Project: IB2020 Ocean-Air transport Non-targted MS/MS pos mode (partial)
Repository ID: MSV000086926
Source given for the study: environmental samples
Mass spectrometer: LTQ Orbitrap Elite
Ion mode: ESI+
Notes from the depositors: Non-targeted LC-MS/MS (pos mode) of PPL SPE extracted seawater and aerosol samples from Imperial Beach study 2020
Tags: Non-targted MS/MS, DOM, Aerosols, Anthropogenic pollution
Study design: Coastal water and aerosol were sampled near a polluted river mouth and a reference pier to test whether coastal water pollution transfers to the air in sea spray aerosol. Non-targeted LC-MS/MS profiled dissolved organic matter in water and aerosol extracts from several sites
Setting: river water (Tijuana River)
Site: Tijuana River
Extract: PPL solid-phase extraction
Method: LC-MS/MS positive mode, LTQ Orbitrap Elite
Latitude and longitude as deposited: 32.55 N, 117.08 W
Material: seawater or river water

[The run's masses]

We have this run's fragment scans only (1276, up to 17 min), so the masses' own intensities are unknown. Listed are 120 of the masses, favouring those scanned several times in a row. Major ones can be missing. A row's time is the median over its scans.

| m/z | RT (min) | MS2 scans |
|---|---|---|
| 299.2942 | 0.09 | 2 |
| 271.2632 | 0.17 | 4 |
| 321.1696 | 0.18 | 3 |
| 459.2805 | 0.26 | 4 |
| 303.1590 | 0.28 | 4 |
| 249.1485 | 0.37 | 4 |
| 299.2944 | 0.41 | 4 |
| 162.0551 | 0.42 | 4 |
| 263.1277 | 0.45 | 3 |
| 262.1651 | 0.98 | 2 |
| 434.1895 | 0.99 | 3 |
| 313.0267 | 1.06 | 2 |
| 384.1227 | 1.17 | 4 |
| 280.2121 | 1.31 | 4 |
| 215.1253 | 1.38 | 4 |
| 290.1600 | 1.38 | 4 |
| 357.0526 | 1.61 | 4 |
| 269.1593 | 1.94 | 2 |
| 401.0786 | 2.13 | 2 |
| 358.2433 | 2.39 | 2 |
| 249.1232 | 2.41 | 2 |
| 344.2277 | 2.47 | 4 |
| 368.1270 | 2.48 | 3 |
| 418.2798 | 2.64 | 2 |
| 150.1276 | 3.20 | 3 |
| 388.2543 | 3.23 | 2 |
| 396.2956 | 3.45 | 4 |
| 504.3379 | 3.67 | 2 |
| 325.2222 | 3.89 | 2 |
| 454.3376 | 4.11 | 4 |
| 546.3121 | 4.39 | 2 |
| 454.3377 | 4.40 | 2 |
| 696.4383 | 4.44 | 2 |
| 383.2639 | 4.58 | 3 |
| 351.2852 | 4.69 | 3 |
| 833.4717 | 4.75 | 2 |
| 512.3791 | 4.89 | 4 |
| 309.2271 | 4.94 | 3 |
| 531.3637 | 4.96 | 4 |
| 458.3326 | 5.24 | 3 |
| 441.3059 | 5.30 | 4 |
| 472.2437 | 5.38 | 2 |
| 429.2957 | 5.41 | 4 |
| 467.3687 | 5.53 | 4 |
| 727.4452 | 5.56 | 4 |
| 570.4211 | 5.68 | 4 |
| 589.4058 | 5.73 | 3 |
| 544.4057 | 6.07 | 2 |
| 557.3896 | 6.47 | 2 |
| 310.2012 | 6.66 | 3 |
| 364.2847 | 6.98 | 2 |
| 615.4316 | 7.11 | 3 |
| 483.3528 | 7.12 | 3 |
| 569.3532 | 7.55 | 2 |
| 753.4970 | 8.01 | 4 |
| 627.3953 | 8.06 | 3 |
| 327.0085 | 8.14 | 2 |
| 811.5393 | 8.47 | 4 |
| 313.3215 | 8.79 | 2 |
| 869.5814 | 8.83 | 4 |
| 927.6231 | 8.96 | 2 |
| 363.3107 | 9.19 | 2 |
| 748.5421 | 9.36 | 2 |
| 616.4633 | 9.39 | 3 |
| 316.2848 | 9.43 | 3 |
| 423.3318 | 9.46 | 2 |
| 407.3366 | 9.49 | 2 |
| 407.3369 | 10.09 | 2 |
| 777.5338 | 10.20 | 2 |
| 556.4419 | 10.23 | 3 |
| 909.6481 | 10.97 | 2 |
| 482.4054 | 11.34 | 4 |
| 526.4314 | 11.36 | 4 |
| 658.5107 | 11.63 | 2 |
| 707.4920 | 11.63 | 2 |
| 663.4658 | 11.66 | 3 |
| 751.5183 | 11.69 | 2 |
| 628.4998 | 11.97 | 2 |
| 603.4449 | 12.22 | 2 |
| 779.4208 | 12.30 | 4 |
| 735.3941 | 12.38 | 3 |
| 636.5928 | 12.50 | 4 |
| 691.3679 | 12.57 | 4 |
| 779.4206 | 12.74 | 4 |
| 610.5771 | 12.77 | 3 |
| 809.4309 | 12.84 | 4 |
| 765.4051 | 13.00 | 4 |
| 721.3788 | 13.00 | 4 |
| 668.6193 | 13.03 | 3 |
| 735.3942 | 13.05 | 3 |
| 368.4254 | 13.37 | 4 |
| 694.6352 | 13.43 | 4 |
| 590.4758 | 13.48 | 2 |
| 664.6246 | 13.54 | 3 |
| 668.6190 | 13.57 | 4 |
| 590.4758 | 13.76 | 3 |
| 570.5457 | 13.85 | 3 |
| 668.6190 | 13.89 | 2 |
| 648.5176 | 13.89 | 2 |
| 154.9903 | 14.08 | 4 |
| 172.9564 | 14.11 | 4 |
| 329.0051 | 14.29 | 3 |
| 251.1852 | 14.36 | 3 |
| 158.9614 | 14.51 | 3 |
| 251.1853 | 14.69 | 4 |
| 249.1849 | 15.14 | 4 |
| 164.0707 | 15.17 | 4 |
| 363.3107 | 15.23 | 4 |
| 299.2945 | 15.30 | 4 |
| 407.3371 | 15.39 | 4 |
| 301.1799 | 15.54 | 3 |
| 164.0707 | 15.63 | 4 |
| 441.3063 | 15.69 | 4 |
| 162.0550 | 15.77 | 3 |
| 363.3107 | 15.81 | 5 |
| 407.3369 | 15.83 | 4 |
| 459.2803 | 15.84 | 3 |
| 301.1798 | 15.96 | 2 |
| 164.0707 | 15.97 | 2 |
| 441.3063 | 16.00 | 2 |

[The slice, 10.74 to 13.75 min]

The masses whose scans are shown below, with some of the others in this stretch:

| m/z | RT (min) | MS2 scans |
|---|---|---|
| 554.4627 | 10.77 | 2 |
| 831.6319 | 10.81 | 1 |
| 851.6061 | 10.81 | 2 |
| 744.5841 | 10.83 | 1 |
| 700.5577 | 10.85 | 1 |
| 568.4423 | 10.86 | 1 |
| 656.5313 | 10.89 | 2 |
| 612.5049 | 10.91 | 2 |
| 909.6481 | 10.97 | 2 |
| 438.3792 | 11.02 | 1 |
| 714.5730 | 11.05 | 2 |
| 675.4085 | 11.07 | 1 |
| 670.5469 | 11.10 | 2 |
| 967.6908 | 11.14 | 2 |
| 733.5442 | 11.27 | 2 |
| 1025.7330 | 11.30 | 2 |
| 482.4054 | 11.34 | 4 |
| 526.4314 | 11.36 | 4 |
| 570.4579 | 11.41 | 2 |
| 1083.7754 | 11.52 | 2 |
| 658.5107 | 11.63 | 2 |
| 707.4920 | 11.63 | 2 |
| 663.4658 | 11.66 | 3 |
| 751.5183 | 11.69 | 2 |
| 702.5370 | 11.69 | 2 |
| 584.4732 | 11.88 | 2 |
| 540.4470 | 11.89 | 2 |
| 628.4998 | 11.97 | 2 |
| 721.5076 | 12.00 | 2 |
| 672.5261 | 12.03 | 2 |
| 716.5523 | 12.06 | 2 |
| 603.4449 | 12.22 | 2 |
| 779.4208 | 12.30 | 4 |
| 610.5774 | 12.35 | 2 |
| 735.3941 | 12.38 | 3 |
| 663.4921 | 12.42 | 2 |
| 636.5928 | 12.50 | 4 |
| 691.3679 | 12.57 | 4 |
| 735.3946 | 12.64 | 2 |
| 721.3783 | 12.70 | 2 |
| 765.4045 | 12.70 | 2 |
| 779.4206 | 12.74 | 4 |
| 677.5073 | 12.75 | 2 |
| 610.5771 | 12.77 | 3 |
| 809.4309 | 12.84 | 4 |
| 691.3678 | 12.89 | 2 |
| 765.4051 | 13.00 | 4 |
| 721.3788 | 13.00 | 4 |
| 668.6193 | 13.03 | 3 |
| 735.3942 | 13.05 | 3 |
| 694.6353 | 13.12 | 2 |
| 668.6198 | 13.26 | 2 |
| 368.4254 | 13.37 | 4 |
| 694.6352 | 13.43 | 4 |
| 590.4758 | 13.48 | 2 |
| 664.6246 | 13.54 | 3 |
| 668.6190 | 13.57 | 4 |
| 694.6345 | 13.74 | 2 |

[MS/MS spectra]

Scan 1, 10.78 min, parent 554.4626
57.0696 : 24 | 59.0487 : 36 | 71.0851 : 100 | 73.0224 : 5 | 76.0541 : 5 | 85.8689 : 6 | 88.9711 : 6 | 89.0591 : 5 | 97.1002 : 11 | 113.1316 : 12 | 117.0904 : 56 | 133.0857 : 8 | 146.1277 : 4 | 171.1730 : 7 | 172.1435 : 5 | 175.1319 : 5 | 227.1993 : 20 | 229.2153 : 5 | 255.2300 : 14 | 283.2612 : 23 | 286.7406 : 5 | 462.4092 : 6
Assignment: Ion C29H64NO8+, likely [M+NH4]+ of C29H60O8; structure open.
Fragment ions: 283.2612: C18H35O2+; 255.2300: C16H31O2+; 229.2153: C14H29O2+; 227.1993: C14H27O2+; 175.1319: C9H19O3+; 171.1730: C11H23O+; 117.0904: C6H13O2+; 113.1316: C8H17+; 97.1002: C7H13+; 71.0851: C5H11+; 59.0487: C3H7O+; 57.0696: C4H9+
Ranked candidates for C29H60O8 [M+NH4]+: CCCCCCCCOCC(C)OCC(C)OCC(C)OCC(C)OCC(C)OCC(C)OCC(C)O (in silico), p=14%; CCCCC(CC)COCC(C)OCC(C)OCC(C)OCC(C)OCC(C)OCC(C)OCC(C)O (in silico), p=6%; not listed, p=80%

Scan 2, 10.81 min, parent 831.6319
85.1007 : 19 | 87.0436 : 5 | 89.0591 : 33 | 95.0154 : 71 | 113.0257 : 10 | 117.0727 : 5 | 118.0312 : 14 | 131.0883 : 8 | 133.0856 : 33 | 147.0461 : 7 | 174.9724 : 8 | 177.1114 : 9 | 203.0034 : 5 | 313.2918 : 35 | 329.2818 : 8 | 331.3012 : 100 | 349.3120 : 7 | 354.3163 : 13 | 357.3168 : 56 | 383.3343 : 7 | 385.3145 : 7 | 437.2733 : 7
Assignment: Low-mass fragments fit 89.0591 C4H9O2+, 87.0436 C4H7O2+, 85.1007 C6H13+.

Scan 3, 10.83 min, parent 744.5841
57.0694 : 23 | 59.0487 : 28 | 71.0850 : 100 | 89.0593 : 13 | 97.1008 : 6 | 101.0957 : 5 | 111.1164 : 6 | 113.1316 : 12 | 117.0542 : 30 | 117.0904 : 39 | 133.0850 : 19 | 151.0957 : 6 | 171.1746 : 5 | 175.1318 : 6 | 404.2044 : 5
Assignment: Ion formula probably C38H82NO12+.
Fragment ions: 175.1318: C9H19O3+; 151.0957: C6H15O4+; 117.0904: C6H13O2+; 117.0542: C5H9O3+; 113.1316: C8H17+; 111.1164: C8H15+; 101.0957: C6H13O+; 97.1008: C7H13+; 89.0593: C4H9O2+; 71.0850: C5H11+; 59.0487: C3H7O+; 57.0694: C4H9+

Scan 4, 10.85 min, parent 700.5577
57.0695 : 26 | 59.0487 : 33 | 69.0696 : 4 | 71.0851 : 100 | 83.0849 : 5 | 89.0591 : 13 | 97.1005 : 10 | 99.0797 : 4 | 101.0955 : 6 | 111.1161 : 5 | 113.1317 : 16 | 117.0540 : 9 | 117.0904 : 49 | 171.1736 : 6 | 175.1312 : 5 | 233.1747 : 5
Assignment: Ion C36H78NO11+, likely [M+NH4]+ of C36H74O11; structure open.
Fragment ions: 175.1312: C9H19O3+; 171.1736: C11H23O+; 117.0904: C6H13O2+; 117.0540: C5H9O3+; 113.1317: C8H17+; 111.1161: C8H15+; 101.0955: C6H13O+; 99.0797: C6H11O+; 97.1005: C7H13+; 89.0591: C4H9O2+; 83.0849: C6H11+; 71.0851: C5H11+; 69.0696: C5H9+; 59.0487: C3H7O+; 57.0695: C4H9+
Ranked candidates for C36H74O11 [M+NH4]+: CCCCCCCCOCC(C)OCC(C)OCC(C)OCC(C)OCC(C)OCC(C)OCC(C)OCC(C)OCCOCCO (in silico), p=11%; not listed, p=89%

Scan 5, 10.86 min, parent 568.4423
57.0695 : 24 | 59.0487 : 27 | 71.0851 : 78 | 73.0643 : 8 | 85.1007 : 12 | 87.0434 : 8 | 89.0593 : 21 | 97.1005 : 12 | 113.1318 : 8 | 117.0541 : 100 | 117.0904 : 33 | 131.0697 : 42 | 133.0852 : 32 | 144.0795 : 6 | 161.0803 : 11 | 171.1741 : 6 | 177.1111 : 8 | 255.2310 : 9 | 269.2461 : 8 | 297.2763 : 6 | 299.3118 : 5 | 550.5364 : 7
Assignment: Ion C29H62NO9+, likely [M+NH4]+ of C29H58O9; structure open.
Fragment ions: 297.2763: C19H37O2+; 269.2461: C17H33O2+; 255.2310: C16H31O2+; 177.1111: C8H17O4+; 171.1741: C11H23O+; 161.0803: C7H13O4+; 131.0697: C6H11O3+; 117.0904: C6H13O2+; 117.0541: C5H9O3+; 113.1318: C8H17+; 97.1005: C7H13+; 89.0593: C4H9O2+; 87.0434: C4H7O2+; 85.1007: C6H13+; 73.0643: C4H9O+; 71.0851: C5H11+; 59.0487: C3H7O+; 57.0695: C4H9+

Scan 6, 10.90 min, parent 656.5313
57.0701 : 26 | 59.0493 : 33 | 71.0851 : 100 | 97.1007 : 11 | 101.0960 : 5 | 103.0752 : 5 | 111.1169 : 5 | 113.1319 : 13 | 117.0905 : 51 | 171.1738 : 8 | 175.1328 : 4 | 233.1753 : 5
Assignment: Ion C34H74NO10+, likely [M+NH4]+ of C34H70O10; structure open.
Fragment ions: 175.1328: C9H19O3+; 171.1738: C11H23O+; 117.0905: C6H13O2+; 113.1319: C8H17+; 111.1169: C8H15+; 103.0752: C5H11O2+; 101.0960: C6H13O+; 97.1007: C7H13+; 71.0851: C5H11+; 59.0493: C3H7O+; 57.0701: C4H9+

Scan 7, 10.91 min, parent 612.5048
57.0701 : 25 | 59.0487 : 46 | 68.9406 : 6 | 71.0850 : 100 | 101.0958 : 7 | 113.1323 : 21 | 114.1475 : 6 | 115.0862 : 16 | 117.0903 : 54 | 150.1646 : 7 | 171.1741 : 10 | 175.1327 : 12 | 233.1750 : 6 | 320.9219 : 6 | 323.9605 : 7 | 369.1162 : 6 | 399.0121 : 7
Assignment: Ion C32H70NO9+, likely [M+NH4]+ of C32H66O9; structure open. Class: Organooxygen compounds.
Fragment ions: 175.1327: C9H19O3+; 171.1741: C11H23O+; 117.0903: C6H13O2+; 113.1323: C8H17+; 101.0958: C6H13O+; 71.0850: C5H11+; 59.0487: C3H7O+; 57.0701: C4H9+
Ranked candidates for C32H66O9 [M+NH4]+: CCCCCCCCOCC(C)OCC(C)OCC(C)OCC(C)OCC(C)OCC(C)OCC(C)OCC(C)O (in silico), p=11%; CCCCC(CC)COCC(C)OCC(C)OCC(C)OCC(C)OCC(C)OCC(C)OCC(C)OCC(C)O (in silico), p=5%; not listed, p=84%

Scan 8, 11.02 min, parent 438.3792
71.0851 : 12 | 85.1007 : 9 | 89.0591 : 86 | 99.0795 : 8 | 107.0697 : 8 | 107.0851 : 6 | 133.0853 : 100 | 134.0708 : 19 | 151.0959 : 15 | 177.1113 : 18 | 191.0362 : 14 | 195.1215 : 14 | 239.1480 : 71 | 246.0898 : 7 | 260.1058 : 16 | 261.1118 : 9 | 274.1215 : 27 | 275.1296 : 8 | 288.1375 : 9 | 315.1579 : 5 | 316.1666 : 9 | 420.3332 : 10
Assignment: Ion C23H52NO6+, likely [M+NH4]+ of C23H48O6; structure open.
Fragment ions: 239.1480: C10H23O6+; 195.1215: C8H19O5+; 151.0959: C6H15O4+; 107.0851: C8H11+; 107.0697: C4H11O3+; 99.0795: C6H11O+; 85.1007: C6H13+; 71.0851: C5H11+
Ranked candidates for C23H48O6 [M+NH4]+: 2-[2-[2-[2-(2-tridecoxyethoxy)ethoxy]ethoxy]ethoxy]ethanol, CCCCCCCCCCCCCOCCOCCOCCOCCOCCO, p=38%; CCCCCCCCC(CCCC)OCCOCCOCCOCCOCCO, p=6%; CCCCCCCC(CCCCC)OCCOCCOCCOCCOCCO, p=4%; CCCCCCCCCC(CCC)OCCOCCOCCOCCOCCO, p=4%; not listed, p=48%

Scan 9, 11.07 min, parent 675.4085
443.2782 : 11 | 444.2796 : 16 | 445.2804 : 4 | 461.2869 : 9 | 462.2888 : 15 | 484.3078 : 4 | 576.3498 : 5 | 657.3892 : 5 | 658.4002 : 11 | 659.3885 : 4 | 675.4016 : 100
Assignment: Ion formula probably C36H60NaO10+. This scan alone may not settle the call.

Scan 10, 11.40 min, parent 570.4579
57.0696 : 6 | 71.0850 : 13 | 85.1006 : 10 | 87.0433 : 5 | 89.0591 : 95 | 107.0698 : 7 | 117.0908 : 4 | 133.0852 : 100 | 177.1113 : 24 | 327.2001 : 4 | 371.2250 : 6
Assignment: Level 3: related to the [M+NH4]+ ion of Polidocanol, CCCCCCCCCCCCOCCOCCOCCOCCOCCOCCOCCOCCOCCO, with -CH2O (-30.0106 Da). So [M+NH4]+ of C29H60O9. The scaffold is a hypothesis.
Fragment ions: 327.2001: C14H31O8+; 177.1113: C8H17O4+; 117.0908: C6H13O2+; 107.0698: C4H11O3+; 89.0591: C4H9O2+; 87.0433: C4H7O2+; 85.1006: C6H13+; 71.0850: C5H11+; 57.0696: C4H9+

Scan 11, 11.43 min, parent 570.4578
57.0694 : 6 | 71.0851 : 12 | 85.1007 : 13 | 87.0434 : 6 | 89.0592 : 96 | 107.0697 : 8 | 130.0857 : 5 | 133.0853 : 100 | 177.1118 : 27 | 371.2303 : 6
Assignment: Level 3: related to the [M+NH4]+ ion of Polidocanol, CCCCCCCCCCCCOCCOCCOCCOCCOCCOCCOCCOCCOCCO, with -CH2O (-30.0106 Da). Likely C29H60O9, observed as [M+NH4]+. The link is tentative.
Fragment ions: 177.1118: C8H17O4+; 107.0697: C4H11O3+; 89.0592: C4H9O2+; 87.0434: C4H7O2+; 85.1007: C6H13+; 71.0851: C5H11+; 57.0694: C4H9+

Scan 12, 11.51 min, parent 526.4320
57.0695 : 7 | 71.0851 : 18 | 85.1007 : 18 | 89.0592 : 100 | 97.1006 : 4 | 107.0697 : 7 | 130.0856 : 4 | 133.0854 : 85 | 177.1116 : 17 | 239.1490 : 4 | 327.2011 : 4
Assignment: Ion C27H60NO8+, likely [M+NH4]+ of C27H56O8; structure open.
Fragment ions: 107.0697: C4H11O3+; 97.1006: C7H13+; 85.1007: C6H13+; 71.0851: C5H11+; 57.0695: C4H9+
Ranked candidates for C27H56O8 [M+NH4]+: CCCCCCCCCCCCCOCCOCCOCCOCCOCCOCCOCCO, p=52%; CC(C)CCCCCCCCCCOCCOCCOCCOCCOCCOCCOCCO, p=4%; not listed, p=44%

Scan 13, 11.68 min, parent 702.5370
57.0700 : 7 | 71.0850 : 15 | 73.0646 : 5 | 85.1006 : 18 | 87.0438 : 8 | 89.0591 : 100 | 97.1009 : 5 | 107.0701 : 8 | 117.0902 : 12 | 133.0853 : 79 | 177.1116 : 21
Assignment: Ion C35H76NO12+, likely [M+NH4]+ of C35H72O12; structure open.
Fragment ions: 177.1116: C8H17O4+; 117.0902: C6H13O2+; 107.0701: C4H11O3+; 97.1009: C7H13+; 89.0591: C4H9O2+; 87.0438: C4H7O2+; 85.1006: C6H13+; 73.0646: C4H9O+; 71.0850: C5H11+; 57.0700: C4H9+

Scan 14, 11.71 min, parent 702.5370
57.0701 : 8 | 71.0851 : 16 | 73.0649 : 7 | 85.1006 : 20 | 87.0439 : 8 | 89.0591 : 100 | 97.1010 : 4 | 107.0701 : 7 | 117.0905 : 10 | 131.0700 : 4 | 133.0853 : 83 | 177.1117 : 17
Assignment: Ion C35H76NO12+, likely [M+NH4]+ of C35H72O12; structure open.
Fragment ions: 177.1117: C8H17O4+; 131.0700: C6H11O3+; 117.0905: C6H13O2+; 107.0701: C4H11O3+; 97.1010: C7H13+; 89.0591: C4H9O2+; 87.0439: C4H7O2+; 85.1006: C6H13+; 73.0649: C4H9O+; 71.0851: C5H11+; 57.0701: C4H9+

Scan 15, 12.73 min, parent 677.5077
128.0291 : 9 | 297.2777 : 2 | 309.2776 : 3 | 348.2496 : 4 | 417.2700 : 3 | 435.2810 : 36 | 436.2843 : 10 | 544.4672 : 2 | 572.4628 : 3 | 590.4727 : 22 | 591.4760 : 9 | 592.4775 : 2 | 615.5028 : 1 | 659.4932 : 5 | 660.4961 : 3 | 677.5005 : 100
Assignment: Ion C37H70N2NaO7+, likely [M+Na]+ of C37H70N2O7; structure open.
Fragment ions: 677.5005: precursor; 659.4932: C37H68N2NaO6+ (loss of H2O); 615.5028: C36H68N2NaO4+ (loss of CH2O3); 590.4727: C34H65NNaO5+ (loss of C3H5NO2); 544.4672: C33H63NNaO3+; 435.2810: C22H40N2NaO5+; 417.2700: C22H38N2NaO4+; 348.2496: C19H35NNaO3+; 309.2776: C20H37O2+; 297.2777: C19H37O2+
Ranked candidates for C37H70N2O7 [M+Na]+: CC(C)CCCCCCCCCCCC(=O)OC(CCCCCCCCCCCC(C)C)CC(=O)NCC(=O)NC(CO)C(=O)O, p=48%; NAGlySer 15:0/17:0, CCCCCCCCCCCCCCC(=O)OC(CCCCCCCC)CCCCCCCC(=O)NCC(=O)NC(CO)C(=O)O, p=7%; CCCC(C)CCCCCCCCCC(CC(=O)NCC(=O)NC(CO)C(=O)O)OC(=O)CCCCCCCCCCCC(C)C, p=5%; not listed, p=40%

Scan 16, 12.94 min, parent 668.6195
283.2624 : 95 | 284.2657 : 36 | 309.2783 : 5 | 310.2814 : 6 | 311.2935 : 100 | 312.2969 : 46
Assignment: Ion formula probably C41H82NO5+.
Fragment ions: 311.2935: C20H39O2+; 309.2783: C20H37O2+; 283.2624: C18H35O2+

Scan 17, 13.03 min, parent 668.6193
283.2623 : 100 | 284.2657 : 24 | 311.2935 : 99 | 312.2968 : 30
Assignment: Ion formula probably C41H82NO5+.
Fragment ions: 311.2935: C20H39O2+; 283.2623: C18H35O2+

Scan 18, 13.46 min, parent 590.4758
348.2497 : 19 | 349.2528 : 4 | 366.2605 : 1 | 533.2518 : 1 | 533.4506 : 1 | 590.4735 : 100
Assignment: Ion C34H65NNaO5+, likely [M+Na]+ of C34H65NO5; structure open.
Fragment ions: 590.4735: precursor; 533.4506: C32H62NaO4+ (loss of C2H3NO); 366.2605: C19H37NNaO4+; 348.2497: C19H35NNaO3+
Ranked candidates for C34H65NO5 [M+Na]+: CC(C)CCCCCCCCCCCC(=O)OC(CCCCCCCCCCCC(C)C)CC(=O)NCC(=O)O, p=49%; NAGly 15:0/17:0, CCCCCCCCCCCCCCC(=O)OC(CCCCCCCC)CCCCCCCC(=O)NCC(=O)O, p=16%; CCCCCCCCCCCCCCC(CC(=O)NCC(=O)O)OC(=O)CCCCCCCCCCCC(C)C, p=5%; not listed, p=30%

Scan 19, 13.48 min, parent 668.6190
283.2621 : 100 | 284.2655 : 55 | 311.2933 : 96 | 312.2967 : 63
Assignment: Ion formula probably C41H82NO5+.
Fragment ions: 311.2933: C20H39O2+; 283.2621: C18H35O2+

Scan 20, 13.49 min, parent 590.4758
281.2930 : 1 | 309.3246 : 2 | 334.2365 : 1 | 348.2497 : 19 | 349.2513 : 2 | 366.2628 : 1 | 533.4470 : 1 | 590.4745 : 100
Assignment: Ion C34H65NNaO5+, likely [M+Na]+ of C34H65NO5; structure open.
Fragment ions: 590.4745: precursor; 366.2628: C21H36NO4+; 348.2497: C19H35NNaO3+
Ranked candidates for C34H65NO5 [M+Na]+: CC(C)CCCCCCCCCCCC(=O)OC(CCCCCCCCCCCC(C)C)CC(=O)NCC(=O)O, p=49%; NAGly 15:0/17:0, CCCCCCCCCCCCCCC(=O)OC(CCCCCCCC)CCCCCCCC(=O)NCC(=O)O, p=16%; CCCCCCCCCCCCCCC(CC(=O)NCC(=O)O)OC(=O)CCCCCCCCCCCC(C)C, p=5%; not listed, p=30%

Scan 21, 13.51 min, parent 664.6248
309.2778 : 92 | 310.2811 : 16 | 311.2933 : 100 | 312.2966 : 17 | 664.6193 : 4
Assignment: Ion formula probably C42H82NO4+. This scan alone may not settle the call.
Fragment ions: 664.6193: precursor; 311.2933: C20H39O2+; 309.2778: C20H37O2+

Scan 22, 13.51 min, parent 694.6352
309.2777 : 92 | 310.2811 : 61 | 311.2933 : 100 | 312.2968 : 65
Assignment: Ion formula probably C43H84NO5+.
Fragment ions: 311.2933: C20H39O2+; 309.2777: C20H37O2+
Ranked candidates for C43H84NO5 [M]+: CCCCCCCCC=CCCCCCCCC(=O)OCC[N+](C)(CCO)CCOC(=O)CCCCCCCCCCCCCCCCC, p=48%; not listed, p=52%

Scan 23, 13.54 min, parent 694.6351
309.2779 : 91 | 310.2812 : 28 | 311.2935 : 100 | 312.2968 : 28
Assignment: Ion formula probably C43H84NO5+.
Fragment ions: 311.2935: C20H39O2+; 309.2779: C20H37O2+
Ranked candidates for C43H84NO5 [M]+: CCCCCCCCC=CCCCCCCCC(=O)OCC[N+](C)(CCO)CCOC(=O)CCCCCCCCCCCCCCCCC, p=48%; not listed, p=52%

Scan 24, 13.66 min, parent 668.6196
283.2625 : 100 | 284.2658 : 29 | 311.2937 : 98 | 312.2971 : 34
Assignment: Ion formula probably C41H82NO5+.
Fragment ions: 311.2937: C20H39O2+; 283.2625: C18H35O2+

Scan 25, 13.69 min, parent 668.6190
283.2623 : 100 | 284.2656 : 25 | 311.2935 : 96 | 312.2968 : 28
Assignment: Ion formula probably C41H82NO5+.
Fragment ions: 311.2935: C20H39O2+; 283.2623: C18H35O2+

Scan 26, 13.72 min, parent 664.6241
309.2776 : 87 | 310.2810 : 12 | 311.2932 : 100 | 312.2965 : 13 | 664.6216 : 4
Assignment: Ion formula probably C42H82NO4+. This scan alone may not settle the call.
Fragment ions: 664.6216: precursor; 311.2932: C20H39O2+; 309.2776: C20H37O2+

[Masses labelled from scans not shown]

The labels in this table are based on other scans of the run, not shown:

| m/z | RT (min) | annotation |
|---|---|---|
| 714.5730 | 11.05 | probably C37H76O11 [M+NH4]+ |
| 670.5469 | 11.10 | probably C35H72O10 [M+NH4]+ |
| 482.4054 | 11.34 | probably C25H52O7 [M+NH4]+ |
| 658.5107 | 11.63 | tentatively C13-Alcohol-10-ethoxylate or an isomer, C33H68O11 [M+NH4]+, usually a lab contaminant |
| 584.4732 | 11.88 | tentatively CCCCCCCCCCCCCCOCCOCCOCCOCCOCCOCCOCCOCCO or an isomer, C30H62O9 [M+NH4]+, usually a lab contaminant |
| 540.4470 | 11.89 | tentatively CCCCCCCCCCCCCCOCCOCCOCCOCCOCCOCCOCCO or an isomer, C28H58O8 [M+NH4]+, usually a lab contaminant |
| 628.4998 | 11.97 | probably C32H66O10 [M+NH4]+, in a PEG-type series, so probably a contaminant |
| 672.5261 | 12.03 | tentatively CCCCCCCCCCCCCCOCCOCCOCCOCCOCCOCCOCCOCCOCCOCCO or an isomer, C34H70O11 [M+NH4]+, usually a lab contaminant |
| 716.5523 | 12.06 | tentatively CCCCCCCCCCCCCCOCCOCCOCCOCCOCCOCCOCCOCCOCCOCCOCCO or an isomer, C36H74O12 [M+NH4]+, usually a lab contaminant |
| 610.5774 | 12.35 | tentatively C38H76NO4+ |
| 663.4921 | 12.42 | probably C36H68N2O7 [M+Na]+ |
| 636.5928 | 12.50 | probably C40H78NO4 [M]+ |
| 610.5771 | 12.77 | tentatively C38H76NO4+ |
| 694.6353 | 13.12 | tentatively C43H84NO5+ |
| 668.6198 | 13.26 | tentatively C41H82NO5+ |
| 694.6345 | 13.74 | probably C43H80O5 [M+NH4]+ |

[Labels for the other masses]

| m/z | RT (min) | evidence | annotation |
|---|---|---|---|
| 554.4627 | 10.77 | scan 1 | probably C29H60O8 [M+NH4]+ |
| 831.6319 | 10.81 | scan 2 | unlabelled |
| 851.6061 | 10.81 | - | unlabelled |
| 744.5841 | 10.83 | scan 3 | tentatively C38H82NO12+ |
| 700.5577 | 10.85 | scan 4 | probably C36H74O11 [M+NH4]+ |
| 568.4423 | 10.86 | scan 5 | probably C29H58O9 [M+NH4]+ |
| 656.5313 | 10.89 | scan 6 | probably C34H70O10 [M+NH4]+ |
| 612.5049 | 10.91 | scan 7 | probably C32H66O9 [M+NH4]+ |
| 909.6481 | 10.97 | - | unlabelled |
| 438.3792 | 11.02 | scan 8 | probably C23H48O6 [M+NH4]+ |
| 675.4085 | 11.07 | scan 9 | tentatively C36H60NaO10+ |
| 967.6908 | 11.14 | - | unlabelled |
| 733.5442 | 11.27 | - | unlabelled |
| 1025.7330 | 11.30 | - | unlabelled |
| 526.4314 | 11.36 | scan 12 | probably C27H56O8 [M+NH4]+ |
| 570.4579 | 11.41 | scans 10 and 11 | probably C29H60O9 [M+NH4]+ |
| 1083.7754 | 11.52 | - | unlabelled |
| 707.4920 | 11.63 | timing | probably [M+Na]+ of the molecule that gives 702.5370 (C35H72O12) |
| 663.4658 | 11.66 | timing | probably [M+Na]+ of the molecule that gives 658.5107 (tentatively C13-Alcohol-10-ethoxylate or an isomer), usually a lab contaminant |
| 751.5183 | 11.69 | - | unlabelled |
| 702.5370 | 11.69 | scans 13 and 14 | probably C35H72O12 [M+NH4]+ |
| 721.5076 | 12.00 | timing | probably [M+Na]+ of the molecule that gives 716.5523 (C36H74O12), usually a lab contaminant |
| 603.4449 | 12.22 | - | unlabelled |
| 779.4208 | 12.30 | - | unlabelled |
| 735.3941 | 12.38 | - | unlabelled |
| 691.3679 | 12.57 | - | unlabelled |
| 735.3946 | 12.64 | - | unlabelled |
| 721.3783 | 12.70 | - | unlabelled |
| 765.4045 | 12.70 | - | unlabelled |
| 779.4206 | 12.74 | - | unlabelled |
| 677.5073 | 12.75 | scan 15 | probably C37H70N2O7 [M+Na]+ |
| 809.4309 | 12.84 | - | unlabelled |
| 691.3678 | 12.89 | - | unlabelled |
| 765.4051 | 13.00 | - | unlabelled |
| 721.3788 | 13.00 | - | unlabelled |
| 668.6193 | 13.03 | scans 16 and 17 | tentatively C41H82NO5+ |
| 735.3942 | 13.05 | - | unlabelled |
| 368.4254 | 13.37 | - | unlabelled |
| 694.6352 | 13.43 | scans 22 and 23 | tentatively C43H84NO5+ |
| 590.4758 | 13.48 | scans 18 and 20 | probably C34H65NO5 [M+Na]+ |
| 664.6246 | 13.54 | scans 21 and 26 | tentatively C42H82NO4+ |
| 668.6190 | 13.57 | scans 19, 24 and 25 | tentatively C41H82NO5+ |

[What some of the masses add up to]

- At 11.63 min, 2 masses probably come from one molecule, tentatively C13-Alcohol-10-ethoxylate or an isomer (C33H68O11), usually a lab contaminant: 658.5107 [M+NH4]+ and 663.4658 [M+Na]+.
- At 11.69 min, 2 masses probably come from one molecule, C35H72O12: 702.5370 [M+NH4]+ and 707.4920 [M+Na]+.
- At 12.06 min, 2 masses probably come from one molecule, tentatively CCCCCCCCCCCCCCOCCOCCOCCOCCOCCOCCOCCOCCOCCOCCOCCO or an isomer (C36H74O12), usually a lab contaminant: 716.5523 [M+NH4]+ and 721.5076 [M+Na]+.